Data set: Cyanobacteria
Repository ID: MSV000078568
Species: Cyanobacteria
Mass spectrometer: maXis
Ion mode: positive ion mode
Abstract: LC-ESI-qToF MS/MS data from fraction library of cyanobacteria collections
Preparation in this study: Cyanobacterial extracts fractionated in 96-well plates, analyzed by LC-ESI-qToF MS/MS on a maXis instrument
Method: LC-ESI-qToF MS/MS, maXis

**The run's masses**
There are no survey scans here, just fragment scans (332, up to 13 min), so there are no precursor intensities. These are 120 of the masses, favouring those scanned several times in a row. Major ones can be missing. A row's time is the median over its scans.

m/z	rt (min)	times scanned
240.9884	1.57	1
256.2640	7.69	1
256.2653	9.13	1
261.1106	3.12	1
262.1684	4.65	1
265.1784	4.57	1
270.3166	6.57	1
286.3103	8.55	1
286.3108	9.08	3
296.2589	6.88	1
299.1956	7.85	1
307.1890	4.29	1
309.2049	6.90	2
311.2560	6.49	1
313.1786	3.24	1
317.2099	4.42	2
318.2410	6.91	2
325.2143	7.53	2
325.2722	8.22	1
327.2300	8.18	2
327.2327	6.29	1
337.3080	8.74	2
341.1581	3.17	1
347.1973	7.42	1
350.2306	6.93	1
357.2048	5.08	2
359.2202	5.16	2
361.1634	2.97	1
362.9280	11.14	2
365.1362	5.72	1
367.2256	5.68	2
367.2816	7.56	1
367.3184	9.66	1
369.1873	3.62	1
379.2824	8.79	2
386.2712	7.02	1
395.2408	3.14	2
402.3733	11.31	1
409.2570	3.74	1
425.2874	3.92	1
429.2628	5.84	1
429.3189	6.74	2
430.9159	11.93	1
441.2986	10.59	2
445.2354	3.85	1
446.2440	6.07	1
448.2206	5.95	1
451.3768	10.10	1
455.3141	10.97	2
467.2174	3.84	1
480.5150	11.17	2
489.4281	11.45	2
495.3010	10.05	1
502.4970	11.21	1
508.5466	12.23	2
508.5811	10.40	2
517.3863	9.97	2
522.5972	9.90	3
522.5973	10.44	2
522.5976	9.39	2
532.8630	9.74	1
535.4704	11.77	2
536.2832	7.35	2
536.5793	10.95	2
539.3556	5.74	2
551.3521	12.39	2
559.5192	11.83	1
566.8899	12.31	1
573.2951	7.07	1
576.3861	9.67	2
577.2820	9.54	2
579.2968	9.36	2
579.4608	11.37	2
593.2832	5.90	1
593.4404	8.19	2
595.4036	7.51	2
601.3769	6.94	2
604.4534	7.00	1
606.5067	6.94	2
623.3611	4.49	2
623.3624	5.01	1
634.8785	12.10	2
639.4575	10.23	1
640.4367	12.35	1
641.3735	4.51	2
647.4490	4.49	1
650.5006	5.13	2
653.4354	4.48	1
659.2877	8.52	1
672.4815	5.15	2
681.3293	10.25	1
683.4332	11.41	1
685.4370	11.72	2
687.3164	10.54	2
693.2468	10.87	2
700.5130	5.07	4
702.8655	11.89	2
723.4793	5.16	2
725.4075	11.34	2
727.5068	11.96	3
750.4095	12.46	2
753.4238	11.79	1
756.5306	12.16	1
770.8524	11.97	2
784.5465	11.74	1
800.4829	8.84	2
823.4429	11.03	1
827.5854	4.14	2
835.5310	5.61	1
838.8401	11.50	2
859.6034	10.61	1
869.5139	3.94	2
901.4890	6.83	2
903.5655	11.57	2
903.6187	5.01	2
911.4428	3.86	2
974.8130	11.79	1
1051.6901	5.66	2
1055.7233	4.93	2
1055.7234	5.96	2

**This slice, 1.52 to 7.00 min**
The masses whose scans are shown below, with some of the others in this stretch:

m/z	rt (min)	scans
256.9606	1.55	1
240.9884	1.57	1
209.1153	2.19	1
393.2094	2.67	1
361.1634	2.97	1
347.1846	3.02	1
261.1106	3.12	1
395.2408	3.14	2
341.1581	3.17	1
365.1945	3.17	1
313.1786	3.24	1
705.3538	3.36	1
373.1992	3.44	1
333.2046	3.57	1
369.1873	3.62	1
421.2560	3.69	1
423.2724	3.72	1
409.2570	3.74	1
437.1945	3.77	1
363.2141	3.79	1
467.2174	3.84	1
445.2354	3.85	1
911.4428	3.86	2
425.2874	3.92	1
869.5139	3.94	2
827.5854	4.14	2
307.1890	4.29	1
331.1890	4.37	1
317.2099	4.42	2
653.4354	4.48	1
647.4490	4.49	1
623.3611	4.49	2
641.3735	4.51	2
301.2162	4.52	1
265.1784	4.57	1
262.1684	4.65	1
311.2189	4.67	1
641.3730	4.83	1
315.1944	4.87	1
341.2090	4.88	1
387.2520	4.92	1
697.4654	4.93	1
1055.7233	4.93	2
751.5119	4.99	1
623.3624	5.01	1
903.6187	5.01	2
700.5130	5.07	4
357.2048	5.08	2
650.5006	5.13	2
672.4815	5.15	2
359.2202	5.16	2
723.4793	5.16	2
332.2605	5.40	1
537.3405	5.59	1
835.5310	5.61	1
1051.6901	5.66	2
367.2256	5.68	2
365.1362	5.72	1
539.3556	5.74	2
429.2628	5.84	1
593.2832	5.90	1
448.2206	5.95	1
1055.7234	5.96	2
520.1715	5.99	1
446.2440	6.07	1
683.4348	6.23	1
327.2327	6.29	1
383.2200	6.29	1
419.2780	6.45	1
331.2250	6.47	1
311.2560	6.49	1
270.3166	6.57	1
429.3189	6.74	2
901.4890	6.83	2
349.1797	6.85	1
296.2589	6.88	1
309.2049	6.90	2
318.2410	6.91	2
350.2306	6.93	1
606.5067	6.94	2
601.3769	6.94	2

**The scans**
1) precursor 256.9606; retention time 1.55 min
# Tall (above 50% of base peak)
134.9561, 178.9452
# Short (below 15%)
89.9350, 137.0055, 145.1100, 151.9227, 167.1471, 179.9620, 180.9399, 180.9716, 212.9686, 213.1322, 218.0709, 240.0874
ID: Reads as inorganic or metal-containing ion. A better scan would help confirm this. (p = 0.78)

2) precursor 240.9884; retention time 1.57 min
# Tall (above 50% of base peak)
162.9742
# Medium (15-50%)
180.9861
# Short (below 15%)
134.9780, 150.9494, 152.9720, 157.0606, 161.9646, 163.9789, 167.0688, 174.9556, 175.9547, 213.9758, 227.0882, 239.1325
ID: Reads as inorganic or metal-containing ion. (p = 0.80)

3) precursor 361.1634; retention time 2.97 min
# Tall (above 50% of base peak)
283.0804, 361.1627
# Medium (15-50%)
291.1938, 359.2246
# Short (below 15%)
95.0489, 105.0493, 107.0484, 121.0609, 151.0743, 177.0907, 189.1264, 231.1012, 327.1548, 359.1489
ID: Best ion formula, uncertain: C20H25O6+.

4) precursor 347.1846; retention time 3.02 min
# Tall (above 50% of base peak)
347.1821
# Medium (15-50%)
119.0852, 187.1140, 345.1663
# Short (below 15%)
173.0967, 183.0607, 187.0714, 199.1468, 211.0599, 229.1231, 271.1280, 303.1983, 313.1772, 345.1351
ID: Best ion formula, uncertain: C20H27O5+.

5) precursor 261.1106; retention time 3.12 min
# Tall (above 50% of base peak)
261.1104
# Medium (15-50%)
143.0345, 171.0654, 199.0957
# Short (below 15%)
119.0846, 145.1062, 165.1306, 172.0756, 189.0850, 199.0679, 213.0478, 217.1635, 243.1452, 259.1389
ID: Best ion formula, uncertain: C13H18NaO4+. Another ion of the same compound would help confirm this.

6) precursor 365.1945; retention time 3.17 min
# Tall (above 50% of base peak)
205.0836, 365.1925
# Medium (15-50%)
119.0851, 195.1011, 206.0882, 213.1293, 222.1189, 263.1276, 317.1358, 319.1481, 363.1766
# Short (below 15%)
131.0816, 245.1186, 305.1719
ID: Best ion formula, uncertain: C18H30NaO6+. A better scan would help confirm this. (p = 0.72).
Annotated peaks: 119.0851 C9H11+; 205.0836 C10H14NaO3+; 213.1293 C15H17O+; 245.1186 C15H17O3+; 305.1719 C16H26NaO4+ (loss of C2H4O2); 319.1481 C16H24NaO5+ (loss of C2H6O); 365.1925 C18H30NaO6+ (precursor)

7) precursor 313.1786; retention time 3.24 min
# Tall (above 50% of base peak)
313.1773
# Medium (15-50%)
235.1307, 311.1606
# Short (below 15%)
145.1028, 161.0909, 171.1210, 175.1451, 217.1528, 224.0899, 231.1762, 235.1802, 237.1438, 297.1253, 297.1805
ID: Best ion formula, uncertain: C18H26NaO3+. Another ion of the same compound would help confirm this.

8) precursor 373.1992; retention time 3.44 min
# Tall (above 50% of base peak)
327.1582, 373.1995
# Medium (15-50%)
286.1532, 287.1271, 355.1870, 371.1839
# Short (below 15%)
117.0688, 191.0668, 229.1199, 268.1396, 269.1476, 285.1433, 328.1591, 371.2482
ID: Best ion formula, uncertain: C20H30NaO5+. A better scan would help confirm this. (p = 0.79).
Annotated peaks: 191.0668 C9H12NaO3+; 285.1433 C16H22NaO3+ (loss of C4H8O2); 327.1582 C18H24NaO4+ (loss of C2H6O); 355.1870 C20H28NaO4+ (loss of H2O); 373.1995 C20H30NaO5+ (precursor)

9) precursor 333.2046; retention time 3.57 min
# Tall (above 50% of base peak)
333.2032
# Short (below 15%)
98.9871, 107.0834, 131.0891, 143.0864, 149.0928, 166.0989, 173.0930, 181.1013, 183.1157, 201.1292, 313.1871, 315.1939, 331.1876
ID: Best ion formula, uncertain: C20H29O4+.

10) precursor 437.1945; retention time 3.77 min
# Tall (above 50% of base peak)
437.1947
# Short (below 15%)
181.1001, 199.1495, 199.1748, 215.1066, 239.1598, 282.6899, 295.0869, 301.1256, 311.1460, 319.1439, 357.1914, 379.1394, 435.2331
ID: Best ion formula, uncertain: C24H30NaO6+. Another ion of the same compound would help confirm this. (p = 0.73).
Annotated peaks: 199.1495 C15H19+; 239.1598 C12H24NaO3+; 301.1256 C21H17O2+; 437.1947 C24H30NaO6+ (precursor)

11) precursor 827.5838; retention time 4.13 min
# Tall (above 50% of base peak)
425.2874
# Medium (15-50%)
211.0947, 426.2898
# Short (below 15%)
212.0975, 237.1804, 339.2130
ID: Best ion formula, uncertain: C44H84NaO12+. (p = 0.80).
Annotated peaks: 237.1804 C13H26NaO2+

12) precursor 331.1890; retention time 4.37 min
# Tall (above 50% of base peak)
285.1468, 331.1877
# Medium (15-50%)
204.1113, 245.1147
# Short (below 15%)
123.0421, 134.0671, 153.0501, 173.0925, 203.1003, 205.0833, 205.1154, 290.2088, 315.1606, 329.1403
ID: Best ion formula, uncertain: C18H28NaO4+. A better scan would help confirm this. (p = 0.81).
Annotated peaks: 123.0421 C5H8NaO2+; 173.0925 C10H14NaO+; 205.0833 C10H14NaO3+; 285.1468 C16H22NaO3+ (loss of C2H6O); 331.1877 C18H28NaO4+ (precursor)

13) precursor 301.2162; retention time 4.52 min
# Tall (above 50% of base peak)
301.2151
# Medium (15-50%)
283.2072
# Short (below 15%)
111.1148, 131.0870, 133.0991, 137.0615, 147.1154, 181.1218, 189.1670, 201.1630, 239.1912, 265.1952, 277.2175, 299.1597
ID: Composition C20H29O2+; not identified further.

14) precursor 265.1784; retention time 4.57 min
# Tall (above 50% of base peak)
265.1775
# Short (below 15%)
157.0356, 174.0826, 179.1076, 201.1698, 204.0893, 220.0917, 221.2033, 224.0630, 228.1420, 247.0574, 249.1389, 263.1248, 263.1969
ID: Composition C14H26NaO3+; not identified further. Another ion of the same compound would help confirm this.

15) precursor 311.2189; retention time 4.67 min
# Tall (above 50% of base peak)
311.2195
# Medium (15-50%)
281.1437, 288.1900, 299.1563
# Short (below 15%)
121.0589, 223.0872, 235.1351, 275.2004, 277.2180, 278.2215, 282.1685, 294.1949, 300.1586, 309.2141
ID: Best ion formula, uncertain: C18H31O4+. A better scan would help confirm this.

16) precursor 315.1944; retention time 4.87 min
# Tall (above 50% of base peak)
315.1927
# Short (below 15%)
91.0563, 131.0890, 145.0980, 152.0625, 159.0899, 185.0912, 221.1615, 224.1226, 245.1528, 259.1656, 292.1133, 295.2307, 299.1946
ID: Best ion formula, uncertain: C18H28NaO3+. Another ion of the same compound would help confirm this.

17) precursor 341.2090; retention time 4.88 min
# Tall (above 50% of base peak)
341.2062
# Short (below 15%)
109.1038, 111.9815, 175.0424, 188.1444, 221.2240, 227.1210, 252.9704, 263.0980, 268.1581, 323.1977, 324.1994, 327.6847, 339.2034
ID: Best ion formula, uncertain: C20H30NaO3+. Another ion of the same compound would help confirm this.

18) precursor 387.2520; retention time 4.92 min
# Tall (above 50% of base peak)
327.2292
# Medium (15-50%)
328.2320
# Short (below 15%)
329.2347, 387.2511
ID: Best ion formula, uncertain: C24H35O4+. (p = 0.66).
Possible structures for C24H34O4 [M+H]+ (probability): Medroxyprogesterone acetate, CC(=O)OC1(C(C)=O)CCC2C3CC(C)C4=CC(=O)CCC4(C)C3CCC21C 24%; other 76%
Annotated peaks: 327.2292 C22H31O2+ (loss of C2H4O2); 387.2511 C24H35O4+ (precursor)

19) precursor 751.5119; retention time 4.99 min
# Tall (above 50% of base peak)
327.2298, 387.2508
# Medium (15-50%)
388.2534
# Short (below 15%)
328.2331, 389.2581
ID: Best ion formula, uncertain: C44H72NaO8+. (p = 0.85)

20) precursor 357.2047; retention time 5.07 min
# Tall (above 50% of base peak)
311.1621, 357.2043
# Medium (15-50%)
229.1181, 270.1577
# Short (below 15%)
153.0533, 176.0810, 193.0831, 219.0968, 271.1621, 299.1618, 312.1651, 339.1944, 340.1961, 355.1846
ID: Best ion formula, uncertain: C20H30NaO4+. A better scan would help confirm this. (p = 0.67).
Annotated peaks: 193.0831 C9H14NaO3+; 219.0968 C11H16NaO3+; 229.1181 C13H18NaO2+; 311.1621 C18H24NaO3+ (loss of C2H6O); 339.1944 C20H28NaO3+ (loss of H2O); 357.2043 C20H30NaO4+ (precursor)

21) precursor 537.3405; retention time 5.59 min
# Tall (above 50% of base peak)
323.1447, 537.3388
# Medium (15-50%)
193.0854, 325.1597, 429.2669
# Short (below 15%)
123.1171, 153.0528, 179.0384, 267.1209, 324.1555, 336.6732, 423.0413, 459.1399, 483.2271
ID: Best ion formula, uncertain: C28H50NaO8+. A better scan would help confirm this. (p = 0.67).
Possible structures for C28H50O8 [M+Na]+ (probability): CC(C)(C)CC(C)(C)c1ccc(OCCOCCOCCOCCOCCOCCOCCO)cc1 24%; other 76%
Annotated peaks: 123.1171 C9H15+; 323.1447 C15H24NaO6+; 325.1597 C15H26NaO6+; 537.3388 C28H50NaO8+ (precursor)

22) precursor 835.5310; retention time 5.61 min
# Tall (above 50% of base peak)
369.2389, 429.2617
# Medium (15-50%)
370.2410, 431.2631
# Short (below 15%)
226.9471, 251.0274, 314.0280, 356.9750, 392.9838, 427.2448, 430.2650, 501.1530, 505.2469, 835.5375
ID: Best ion formula, uncertain: C48H76NaO10+. (p = 0.57).
Annotated peaks: 505.2469 C27H37O9+; 835.5375 C48H76NaO10+ (precursor)

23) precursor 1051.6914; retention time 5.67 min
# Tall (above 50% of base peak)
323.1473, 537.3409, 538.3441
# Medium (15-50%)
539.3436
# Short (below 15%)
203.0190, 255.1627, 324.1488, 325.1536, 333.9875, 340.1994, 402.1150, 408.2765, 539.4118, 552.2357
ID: Best ion formula, uncertain: C56H100NaO16+. Another ion of the same compound would help confirm this. Some main peaks are unassigned, so the spectrum may be mixed.

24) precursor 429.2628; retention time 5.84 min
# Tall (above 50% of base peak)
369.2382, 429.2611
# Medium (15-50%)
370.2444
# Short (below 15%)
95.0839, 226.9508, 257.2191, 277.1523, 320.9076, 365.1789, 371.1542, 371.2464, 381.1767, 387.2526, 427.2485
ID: Best ion formula, uncertain: C24H38NaO5+. (p = 0.78).
Annotated peaks: 369.2382 C22H34NaO3+ (loss of C2H4O2); 429.2611 C24H38NaO5+ (precursor)

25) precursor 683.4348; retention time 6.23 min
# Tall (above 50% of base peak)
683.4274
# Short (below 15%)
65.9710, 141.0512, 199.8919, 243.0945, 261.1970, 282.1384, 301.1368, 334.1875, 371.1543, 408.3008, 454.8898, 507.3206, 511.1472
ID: Best ion formula, uncertain: C35H64NaO11+. Another ion of the same compound would help confirm this.

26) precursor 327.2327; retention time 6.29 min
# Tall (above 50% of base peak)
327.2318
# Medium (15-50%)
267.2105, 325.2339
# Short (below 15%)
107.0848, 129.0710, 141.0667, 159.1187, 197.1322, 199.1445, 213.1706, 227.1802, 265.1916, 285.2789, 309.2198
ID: Best ion formula, uncertain: C22H31O2+. A better scan would help confirm this. (p = 0.87).
Annotated peaks: 107.0848 C8H11+; 129.0710 C10H9+; 197.1322 C15H17+; 227.1802 C17H23+; 267.2105 C20H27+ (loss of C2H4O2); 309.2198 C22H29O+ (loss of H2O); 327.2318 C22H31O2+ (precursor)

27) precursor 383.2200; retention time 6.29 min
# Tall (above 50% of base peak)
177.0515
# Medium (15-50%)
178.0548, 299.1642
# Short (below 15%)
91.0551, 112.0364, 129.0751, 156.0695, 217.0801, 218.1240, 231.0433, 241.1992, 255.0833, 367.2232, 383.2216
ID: C22H32NaO4+; most likely C22H32O4 as [M+Na]+. No structure assigned. A better scan would help confirm this. (p = 0.75).
Annotated peaks: 91.0551 C7H7+; 177.0515 C8H10NaO3+; 383.2216 C22H32NaO4+ (precursor)

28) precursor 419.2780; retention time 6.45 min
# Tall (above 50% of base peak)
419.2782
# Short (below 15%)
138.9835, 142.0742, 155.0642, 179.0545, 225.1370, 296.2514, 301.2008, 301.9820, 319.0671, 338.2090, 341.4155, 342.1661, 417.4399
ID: Composition C23H40NaO5+; not identified further. Another ion of the same compound would help confirm this.

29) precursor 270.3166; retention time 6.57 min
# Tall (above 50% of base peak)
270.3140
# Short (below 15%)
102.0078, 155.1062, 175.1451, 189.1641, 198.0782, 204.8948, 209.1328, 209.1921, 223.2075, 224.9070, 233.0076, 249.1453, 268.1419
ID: Best ion formula, uncertain: C18H40N+. A better scan would help confirm this.

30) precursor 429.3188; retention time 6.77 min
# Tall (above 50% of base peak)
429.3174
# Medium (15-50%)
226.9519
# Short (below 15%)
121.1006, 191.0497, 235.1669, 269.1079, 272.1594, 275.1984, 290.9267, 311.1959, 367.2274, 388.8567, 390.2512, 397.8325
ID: Best ion formula, uncertain: C22H46NaO6+. Another ion of the same compound would help confirm this.

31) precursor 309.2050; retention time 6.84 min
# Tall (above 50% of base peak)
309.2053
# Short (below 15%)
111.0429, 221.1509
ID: C16H30NaO4+; most likely C16H30O4 as [M+Na]+. No structure assigned. (p = 0.89).
Possible structures for C16H30O4 [M+Na]+ (probability): 2,2,4-Trimethyl-1,3-pentadienol diisobutyrate, CC(C)C(=O)OCC(C)(C)C(OC(=O)C(C)C)C(C)C 14%; 2,4,4-trimethylpentane-1,3-diyl bis(2-methylpropanoate), CC(C)C(=O)OCC(C)C(OC(=O)C(C)C)C(C)(C)C 7%; [(2R)-5-butanoyloxy-2,4,4-trimethylpentyl] butanoate, CCCC(=O)OCC(C)CC(C)(C)COC(=O)CCC 3%; other 76%

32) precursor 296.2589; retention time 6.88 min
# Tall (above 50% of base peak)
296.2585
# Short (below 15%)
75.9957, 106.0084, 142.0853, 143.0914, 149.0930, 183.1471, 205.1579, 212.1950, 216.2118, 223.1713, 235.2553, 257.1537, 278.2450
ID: Best ion formula, uncertain: C18H34NO2+.

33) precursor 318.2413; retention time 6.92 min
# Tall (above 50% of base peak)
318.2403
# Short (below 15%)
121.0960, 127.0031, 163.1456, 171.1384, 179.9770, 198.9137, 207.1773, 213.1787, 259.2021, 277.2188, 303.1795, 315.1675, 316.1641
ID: Best ion formula, uncertain: C18H33NNaO2+. Another ion of the same compound would help confirm this.

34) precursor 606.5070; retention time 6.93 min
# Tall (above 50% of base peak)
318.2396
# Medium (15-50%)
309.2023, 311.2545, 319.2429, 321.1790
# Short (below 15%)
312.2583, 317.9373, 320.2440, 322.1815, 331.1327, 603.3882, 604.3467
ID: Best ion formula, uncertain: C37H68NO5+.
Annotated peaks: 309.2023 C18H29O4+; 311.2545 C19H35O3+

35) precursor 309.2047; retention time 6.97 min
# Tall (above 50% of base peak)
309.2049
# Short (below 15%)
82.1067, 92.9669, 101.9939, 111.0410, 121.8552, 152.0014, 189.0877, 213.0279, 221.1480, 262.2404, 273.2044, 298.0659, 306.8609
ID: Composition C16H30NaO4+; not identified further. A better scan would help confirm this.

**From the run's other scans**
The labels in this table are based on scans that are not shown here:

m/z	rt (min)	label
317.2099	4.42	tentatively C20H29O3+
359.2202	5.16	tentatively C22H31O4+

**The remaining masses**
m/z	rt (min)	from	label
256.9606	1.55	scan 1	probably an inorganic or metal-containing ion
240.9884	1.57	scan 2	probably an inorganic or metal-containing ion
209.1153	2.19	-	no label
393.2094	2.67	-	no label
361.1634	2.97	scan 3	tentatively C20H25O6+
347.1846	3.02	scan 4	tentatively C20H27O5+
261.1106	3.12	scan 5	tentatively C13H18NaO4+
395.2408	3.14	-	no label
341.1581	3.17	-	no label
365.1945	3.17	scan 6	tentatively C18H30NaO6+
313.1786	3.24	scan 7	tentatively C18H26NaO3+
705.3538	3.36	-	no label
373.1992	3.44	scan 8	tentatively C20H30NaO5+
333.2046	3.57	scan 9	tentatively C20H29O4+
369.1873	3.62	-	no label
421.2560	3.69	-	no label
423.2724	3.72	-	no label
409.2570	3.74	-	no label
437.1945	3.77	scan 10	tentatively C24H30NaO6+
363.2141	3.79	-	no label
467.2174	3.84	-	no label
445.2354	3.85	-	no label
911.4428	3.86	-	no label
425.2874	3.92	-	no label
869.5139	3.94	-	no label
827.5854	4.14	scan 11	tentatively C44H84NaO12+
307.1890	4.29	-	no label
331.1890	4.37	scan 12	tentatively C18H28NaO4+
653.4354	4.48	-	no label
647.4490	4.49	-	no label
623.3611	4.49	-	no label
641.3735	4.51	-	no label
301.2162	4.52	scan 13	probably C20H29O2+
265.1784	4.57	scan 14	probably C14H26NaO3+
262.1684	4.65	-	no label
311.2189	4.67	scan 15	tentatively C18H31O4+
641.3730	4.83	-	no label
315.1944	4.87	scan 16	tentatively C18H28NaO3+
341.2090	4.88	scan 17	tentatively C20H30NaO3+
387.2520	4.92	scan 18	tentatively C24H35O4+
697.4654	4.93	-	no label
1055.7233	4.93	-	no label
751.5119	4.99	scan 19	tentatively C44H72NaO8+
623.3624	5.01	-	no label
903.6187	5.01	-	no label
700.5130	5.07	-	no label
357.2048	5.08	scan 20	tentatively C20H30NaO4+
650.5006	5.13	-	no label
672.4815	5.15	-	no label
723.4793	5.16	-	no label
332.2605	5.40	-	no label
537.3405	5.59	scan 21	tentatively C28H50NaO8+
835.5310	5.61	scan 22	tentatively C48H76NaO10+
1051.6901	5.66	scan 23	tentatively C56H100NaO16+ (the spectrum may be mixed)
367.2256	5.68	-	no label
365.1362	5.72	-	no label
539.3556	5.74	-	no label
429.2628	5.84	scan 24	tentatively C24H38NaO5+
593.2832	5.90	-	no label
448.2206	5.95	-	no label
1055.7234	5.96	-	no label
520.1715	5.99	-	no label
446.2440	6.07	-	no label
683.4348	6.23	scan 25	tentatively C35H64NaO11+
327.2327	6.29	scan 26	tentatively C22H31O2+
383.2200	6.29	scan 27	probably C22H32O4 [M+Na]+
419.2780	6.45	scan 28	probably C23H40NaO5+
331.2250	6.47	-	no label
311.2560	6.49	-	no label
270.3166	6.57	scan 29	tentatively C18H40N+
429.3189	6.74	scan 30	tentatively C22H46NaO6+
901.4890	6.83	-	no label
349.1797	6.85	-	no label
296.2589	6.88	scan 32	tentatively C18H34NO2+
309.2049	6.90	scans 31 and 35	probably C16H30O4 [M+Na]+
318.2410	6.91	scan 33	tentatively C18H33NNaO2+
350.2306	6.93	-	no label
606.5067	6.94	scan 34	tentatively C37H68NO5+
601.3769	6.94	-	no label